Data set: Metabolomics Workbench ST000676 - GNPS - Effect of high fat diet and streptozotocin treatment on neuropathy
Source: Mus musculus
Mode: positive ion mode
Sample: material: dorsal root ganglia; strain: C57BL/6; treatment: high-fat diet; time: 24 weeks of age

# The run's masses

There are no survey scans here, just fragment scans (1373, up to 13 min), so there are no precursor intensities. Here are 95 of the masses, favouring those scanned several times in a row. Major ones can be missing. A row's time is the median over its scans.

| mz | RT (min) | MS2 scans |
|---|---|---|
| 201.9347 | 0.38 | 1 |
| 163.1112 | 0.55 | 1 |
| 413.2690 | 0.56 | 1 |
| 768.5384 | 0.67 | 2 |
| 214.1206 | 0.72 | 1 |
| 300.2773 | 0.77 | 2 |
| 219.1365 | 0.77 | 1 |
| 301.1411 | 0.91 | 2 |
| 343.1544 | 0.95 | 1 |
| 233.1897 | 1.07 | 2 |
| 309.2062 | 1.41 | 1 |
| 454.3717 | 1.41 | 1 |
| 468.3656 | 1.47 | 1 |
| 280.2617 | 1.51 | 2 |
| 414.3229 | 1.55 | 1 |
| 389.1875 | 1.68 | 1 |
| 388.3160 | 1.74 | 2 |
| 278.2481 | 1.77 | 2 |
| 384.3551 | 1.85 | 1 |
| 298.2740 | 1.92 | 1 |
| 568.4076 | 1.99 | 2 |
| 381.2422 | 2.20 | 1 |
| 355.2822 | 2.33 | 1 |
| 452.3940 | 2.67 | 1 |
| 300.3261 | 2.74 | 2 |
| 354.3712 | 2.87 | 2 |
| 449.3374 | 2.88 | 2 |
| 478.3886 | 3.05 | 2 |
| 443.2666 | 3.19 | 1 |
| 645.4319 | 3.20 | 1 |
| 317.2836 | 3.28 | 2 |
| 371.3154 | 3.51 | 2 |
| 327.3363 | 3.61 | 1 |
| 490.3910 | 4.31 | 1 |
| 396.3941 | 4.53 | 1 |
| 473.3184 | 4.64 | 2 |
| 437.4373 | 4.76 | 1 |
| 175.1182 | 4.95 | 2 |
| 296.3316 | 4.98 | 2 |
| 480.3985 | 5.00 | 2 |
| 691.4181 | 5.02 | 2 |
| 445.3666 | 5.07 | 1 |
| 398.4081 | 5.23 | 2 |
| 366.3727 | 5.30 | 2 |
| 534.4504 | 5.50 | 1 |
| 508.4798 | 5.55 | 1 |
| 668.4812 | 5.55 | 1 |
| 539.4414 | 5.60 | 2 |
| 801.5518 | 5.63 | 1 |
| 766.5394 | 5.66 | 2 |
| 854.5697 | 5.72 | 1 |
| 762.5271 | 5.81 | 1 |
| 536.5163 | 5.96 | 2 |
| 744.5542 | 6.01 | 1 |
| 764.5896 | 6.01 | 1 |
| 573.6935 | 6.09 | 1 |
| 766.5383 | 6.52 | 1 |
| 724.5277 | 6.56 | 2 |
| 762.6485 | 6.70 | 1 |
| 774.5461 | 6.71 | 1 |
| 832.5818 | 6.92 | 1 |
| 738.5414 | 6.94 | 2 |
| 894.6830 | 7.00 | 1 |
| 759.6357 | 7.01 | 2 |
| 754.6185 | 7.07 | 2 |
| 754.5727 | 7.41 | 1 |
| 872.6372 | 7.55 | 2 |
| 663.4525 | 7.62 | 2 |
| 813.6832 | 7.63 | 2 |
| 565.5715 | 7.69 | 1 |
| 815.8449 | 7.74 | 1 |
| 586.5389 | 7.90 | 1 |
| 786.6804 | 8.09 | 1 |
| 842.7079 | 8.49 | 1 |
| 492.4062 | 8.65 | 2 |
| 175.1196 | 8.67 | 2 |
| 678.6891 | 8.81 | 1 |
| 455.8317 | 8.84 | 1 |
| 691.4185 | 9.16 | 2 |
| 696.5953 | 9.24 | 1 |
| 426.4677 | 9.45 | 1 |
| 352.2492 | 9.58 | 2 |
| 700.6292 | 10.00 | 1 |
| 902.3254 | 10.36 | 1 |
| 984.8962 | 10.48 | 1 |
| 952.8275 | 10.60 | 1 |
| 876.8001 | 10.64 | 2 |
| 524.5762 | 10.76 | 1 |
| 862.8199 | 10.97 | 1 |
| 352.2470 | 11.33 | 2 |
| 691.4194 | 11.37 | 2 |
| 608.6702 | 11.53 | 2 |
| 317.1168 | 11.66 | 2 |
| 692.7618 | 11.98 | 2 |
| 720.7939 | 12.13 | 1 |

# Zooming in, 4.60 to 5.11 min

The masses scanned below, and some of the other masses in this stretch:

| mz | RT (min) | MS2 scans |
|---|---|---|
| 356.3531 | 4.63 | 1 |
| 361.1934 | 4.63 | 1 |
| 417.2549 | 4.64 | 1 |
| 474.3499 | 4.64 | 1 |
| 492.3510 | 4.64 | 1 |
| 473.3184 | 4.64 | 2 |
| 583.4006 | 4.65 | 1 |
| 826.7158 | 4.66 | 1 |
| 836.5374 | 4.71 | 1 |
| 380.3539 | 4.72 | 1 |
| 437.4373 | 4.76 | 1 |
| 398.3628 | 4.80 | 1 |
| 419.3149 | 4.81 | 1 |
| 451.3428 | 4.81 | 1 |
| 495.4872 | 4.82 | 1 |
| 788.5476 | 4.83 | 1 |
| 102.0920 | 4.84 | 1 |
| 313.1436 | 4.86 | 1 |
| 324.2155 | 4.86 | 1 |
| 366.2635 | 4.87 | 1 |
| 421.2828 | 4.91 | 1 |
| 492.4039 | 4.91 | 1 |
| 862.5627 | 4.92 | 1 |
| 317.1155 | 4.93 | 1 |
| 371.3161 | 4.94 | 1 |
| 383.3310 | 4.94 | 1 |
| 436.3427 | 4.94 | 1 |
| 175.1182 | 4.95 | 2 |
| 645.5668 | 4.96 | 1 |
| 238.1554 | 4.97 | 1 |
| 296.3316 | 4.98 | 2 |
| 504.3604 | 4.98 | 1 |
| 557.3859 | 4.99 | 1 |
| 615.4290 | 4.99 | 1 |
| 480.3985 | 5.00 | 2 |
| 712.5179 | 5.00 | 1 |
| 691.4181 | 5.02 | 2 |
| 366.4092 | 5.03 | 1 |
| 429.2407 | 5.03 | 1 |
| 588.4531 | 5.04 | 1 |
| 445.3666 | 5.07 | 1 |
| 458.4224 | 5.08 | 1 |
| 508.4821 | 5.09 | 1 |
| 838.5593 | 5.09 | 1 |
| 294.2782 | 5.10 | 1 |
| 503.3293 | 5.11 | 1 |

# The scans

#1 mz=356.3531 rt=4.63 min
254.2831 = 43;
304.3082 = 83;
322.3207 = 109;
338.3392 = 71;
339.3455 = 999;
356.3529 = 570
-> Tentative composition C22H46NO2+. Some main peaks are unassigned, so the spectrum may be mixed.

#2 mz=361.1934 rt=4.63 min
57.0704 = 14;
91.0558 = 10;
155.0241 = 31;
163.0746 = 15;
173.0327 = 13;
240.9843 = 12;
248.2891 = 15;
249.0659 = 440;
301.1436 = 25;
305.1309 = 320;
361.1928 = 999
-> Ion C21H30O3P+, likely [M+H]+ of C21H29O3P; structure open. Likely class: Benzene and substituted derivatives.
Fragment ions: 361.1928 C21H30O3P+ (precursor); 305.1309 C17H22O3P+ (C4H8 lost); 249.0659 C13H14O3P+

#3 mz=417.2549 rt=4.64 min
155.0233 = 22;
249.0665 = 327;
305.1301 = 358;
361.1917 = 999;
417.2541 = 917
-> Ion C25H38O3P+, likely [M+H]+ of C25H37O3P; structure open. Likely class: Benzene and substituted derivatives.
Ranked candidates for C25H37O3P [M+H]+: 0.08 CC(C)(C)c1ccc(OP(C)(=O)Oc2ccc(C(C)(C)C)cc2C(C)(C)C)cc1 (in silico); 0.05 Cc1ccc(OP(O)Oc2ccc(C(C)(C)C)cc2C(C)(C)C)c(C(C)(C)C)c1; 0.04 Cc1cc(C(C)(C)C)ccc1OP(O)Oc1ccc(C(C)(C)C)cc1C(C)(C)C; 0.83 something else
Fragment ions: 417.2541 C25H38O3P+ (precursor); 361.1917 C21H30O3P+ (C4H8 lost); 305.1301 C17H22O3P+; 249.0665 C13H14O3P+

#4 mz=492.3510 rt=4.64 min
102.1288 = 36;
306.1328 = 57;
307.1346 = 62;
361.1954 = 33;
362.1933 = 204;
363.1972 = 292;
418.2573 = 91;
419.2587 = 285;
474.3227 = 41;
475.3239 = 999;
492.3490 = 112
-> Tentative composition C29H49NO3P+. What was isolated is the M+2 isotope of that ion.

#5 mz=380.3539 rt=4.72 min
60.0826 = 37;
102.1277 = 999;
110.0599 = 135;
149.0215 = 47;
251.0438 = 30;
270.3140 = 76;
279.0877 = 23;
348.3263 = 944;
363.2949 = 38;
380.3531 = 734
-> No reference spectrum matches. Formula candidates: C24H46NO2+ 0.58. Top candidate: [M+H]+ of C24H45NO2. Assuming C24H46NO2+: fragment formulas: 348.3263 C23H42NO+, 270.3140 C18H40N+, 110.0599 C6H8NO+, 102.1277 C6H16N+. Precursor loses CH4O to 348.3263.

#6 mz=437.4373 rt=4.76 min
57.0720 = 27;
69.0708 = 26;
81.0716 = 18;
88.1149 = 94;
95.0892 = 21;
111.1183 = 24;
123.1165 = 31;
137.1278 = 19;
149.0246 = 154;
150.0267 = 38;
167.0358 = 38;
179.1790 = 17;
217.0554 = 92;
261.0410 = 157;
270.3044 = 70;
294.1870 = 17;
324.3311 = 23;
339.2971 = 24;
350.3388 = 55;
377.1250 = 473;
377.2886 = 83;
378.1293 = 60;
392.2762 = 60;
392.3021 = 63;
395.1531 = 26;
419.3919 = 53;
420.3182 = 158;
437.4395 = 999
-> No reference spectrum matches. No formula scored well. By mass alone: 123.1165 C9H15+, 69.0708 C5H9+.

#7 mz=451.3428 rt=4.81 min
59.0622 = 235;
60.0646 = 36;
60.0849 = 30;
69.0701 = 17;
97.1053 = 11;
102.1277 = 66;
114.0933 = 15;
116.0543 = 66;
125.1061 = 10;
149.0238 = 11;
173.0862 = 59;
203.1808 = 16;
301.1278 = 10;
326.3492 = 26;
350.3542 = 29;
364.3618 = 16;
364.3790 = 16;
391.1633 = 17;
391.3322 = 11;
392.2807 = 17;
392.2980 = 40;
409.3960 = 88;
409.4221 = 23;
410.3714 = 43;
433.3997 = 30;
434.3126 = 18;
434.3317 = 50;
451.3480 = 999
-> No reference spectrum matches. No formula scored well. By mass alone: 102.1277 C6H16N+, 69.0701 C5H9+.

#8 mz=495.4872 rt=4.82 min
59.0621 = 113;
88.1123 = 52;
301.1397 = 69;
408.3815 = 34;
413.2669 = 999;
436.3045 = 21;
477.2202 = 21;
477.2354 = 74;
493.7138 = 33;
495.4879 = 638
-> Tentative composition C31H63N2O2+. Another ion of the same compound would help confirm this.

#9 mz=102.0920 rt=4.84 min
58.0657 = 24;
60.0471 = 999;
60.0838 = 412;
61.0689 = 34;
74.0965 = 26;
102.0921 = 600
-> Tentative composition C5H12NO+.

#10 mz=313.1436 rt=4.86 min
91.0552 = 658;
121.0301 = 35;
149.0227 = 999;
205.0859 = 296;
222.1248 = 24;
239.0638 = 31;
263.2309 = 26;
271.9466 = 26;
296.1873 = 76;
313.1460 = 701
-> [M+H]+ of C19H20O4; probably Benzyl butyl phthalate, CCCCOC(=O)c1ccccc1C(=O)OCc1ccccc1 or a near isomer. Likely class: Benzene and substituted derivatives.
Ranked candidates for C19H20O4 [M+H]+: 0.45 Benzyl butyl phthalate, CCCCOC(=O)c1ccccc1C(=O)OCc1ccccc1; 0.55 something else
Fragment ions: 313.1460 C19H21O4+ (precursor); 205.0859 C12H13O3+; 149.0227 C8H5O3+; 91.0552 C7H7+

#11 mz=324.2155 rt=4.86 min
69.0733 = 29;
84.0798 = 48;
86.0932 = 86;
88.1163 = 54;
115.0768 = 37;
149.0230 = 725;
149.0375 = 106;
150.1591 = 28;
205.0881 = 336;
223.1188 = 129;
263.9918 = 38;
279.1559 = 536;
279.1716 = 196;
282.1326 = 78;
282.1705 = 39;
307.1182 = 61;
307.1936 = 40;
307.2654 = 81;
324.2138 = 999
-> Tentative composition C18H30NO4+. The call may need more than this one scan.

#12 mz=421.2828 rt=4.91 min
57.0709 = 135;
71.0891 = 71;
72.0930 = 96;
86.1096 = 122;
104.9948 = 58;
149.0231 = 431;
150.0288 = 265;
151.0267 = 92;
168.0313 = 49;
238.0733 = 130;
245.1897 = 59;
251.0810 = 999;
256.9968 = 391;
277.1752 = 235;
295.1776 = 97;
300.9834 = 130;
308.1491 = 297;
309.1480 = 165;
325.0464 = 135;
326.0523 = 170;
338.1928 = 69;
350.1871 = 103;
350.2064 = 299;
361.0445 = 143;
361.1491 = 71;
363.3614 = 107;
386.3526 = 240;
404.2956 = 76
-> Tentative composition C27H37N2O2+. This scan alone may not settle the call.

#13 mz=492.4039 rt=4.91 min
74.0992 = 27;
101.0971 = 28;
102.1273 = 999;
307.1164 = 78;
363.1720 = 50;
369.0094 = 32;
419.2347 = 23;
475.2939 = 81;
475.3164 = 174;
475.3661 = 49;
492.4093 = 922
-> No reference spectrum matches. Formula candidates: C30H54NO4+ 0.20. By mass alone: 102.1273 C6H16N+.

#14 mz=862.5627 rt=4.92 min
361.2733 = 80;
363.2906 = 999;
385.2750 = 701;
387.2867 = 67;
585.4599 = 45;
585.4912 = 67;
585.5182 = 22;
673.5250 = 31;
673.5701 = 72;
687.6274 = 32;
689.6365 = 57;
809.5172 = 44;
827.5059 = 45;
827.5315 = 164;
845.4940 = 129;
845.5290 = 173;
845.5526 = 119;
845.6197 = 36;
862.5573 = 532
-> Tentative composition C48H81NO10P+.
Fragment ions: 862.5573 C48H81NO10P+ (precursor); 845.5526 C48H80NO9P+•; 845.5290 C48H78O10P+ (NH3 lost); 673.5701 C43H78O3P+; 387.2867 C25H39O3+; 385.2750 C25H37O3+; 363.2906 C23H39O3+; 361.2733 C23H37O3+

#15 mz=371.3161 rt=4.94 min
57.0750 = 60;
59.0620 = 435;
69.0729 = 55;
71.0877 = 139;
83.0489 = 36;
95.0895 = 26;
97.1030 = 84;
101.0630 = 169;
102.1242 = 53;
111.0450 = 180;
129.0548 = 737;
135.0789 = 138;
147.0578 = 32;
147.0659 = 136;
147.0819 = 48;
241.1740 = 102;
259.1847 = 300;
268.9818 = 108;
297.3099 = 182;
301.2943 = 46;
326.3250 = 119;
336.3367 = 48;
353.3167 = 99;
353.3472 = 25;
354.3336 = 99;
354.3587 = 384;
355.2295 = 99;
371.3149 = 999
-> Ion formula C22H43O4+; adduct and structure open. This scan alone may not settle the call.

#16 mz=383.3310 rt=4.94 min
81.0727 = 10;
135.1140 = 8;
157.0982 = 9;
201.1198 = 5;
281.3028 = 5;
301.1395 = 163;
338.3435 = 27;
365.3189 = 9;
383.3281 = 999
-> Tentative composition C27H43O+. The call may need more than this one scan.

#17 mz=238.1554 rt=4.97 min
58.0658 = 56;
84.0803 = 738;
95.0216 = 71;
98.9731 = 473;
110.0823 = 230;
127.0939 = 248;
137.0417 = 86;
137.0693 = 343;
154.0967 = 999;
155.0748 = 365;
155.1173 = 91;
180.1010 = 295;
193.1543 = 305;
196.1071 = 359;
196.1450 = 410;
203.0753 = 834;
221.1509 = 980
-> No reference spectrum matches. No formula scored well. Precursor loses C2H2O to 196.1450. By mass alone: 154.0967 C7H12N3O+, 84.0803 C5H10N+, 58.0658 C3H8N+. Commonly read as 84.0803 (lysine or pipecolate immonium), though other structures fit.

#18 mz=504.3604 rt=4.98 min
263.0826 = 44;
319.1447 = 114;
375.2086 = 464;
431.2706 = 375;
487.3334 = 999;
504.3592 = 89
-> Tentative composition C30H51NO3P+. Another ion of the same compound would help confirm this.
Fragment ions: 504.3592 C30H51NO3P+ (precursor); 487.3334 C30H48O3P+ (NH3 lost); 431.2706 C26H40O3P+ (C4H11N lost); 375.2086 C22H32O3P+; 319.1447 C18H24O3P+; 263.0826 C14H16O3P+

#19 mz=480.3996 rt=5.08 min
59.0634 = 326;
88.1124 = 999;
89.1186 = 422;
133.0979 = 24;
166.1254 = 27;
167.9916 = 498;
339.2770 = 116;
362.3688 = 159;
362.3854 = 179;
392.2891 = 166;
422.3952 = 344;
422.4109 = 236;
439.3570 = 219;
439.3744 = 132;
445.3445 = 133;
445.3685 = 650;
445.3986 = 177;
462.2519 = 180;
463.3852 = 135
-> Tentative composition C27H55NNaO4+. Another ion of the same compound would help confirm this.

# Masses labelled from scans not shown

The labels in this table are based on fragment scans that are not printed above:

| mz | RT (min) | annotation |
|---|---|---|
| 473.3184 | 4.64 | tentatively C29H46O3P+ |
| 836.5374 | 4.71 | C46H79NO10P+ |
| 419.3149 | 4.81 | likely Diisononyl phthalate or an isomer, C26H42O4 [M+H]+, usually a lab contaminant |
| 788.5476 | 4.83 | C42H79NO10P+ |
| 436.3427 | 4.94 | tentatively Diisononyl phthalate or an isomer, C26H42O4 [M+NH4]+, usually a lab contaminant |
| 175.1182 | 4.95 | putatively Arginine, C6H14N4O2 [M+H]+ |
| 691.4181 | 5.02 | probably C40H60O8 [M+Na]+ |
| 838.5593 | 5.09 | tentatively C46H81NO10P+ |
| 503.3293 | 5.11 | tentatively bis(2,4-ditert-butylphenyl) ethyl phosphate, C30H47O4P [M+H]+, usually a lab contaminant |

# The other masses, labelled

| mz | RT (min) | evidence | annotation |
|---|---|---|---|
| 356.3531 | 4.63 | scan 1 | tentatively C22H46NO2+ (the spectrum may be mixed) |
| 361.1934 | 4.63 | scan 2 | probably C21H29O3P [M+H]+ |
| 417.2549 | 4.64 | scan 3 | probably C25H37O3P [M+H]+ |
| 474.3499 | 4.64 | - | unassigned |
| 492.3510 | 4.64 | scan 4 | perhaps an isotope peak of C29H49NO3P+ |
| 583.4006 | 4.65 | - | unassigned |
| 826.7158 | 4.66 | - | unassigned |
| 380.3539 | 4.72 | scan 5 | unassigned |
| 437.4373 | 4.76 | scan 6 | unassigned |
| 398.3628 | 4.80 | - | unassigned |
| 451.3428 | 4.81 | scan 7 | unassigned |
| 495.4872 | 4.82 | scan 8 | tentatively C31H63N2O2+ |
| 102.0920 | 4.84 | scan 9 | tentatively C5H12NO+ |
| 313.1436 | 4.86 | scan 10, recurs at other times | likely Benzyl butyl phthalate or an isomer, C19H20O4 [M+H]+, usually a lab contaminant (perhaps background, or a peak's tail) |
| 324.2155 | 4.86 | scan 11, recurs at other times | tentatively C18H30NO4+ (perhaps background, or a peak's tail) |
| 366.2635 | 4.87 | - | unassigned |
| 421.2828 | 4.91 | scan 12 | tentatively C27H37N2O2+ |
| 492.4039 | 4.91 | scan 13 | unassigned |
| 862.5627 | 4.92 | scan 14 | tentatively C48H81NO10P+ |
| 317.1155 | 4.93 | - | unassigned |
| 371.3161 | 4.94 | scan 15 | probably C22H43O4+ |
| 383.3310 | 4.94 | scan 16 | tentatively C27H43O+ |
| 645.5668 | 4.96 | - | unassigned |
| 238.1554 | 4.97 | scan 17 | unassigned |
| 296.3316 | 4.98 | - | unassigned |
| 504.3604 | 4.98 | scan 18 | tentatively C30H51NO3P+ |
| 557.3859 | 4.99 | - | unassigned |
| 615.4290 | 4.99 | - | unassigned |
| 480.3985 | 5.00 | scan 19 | tentatively C27H55NNaO4+ |
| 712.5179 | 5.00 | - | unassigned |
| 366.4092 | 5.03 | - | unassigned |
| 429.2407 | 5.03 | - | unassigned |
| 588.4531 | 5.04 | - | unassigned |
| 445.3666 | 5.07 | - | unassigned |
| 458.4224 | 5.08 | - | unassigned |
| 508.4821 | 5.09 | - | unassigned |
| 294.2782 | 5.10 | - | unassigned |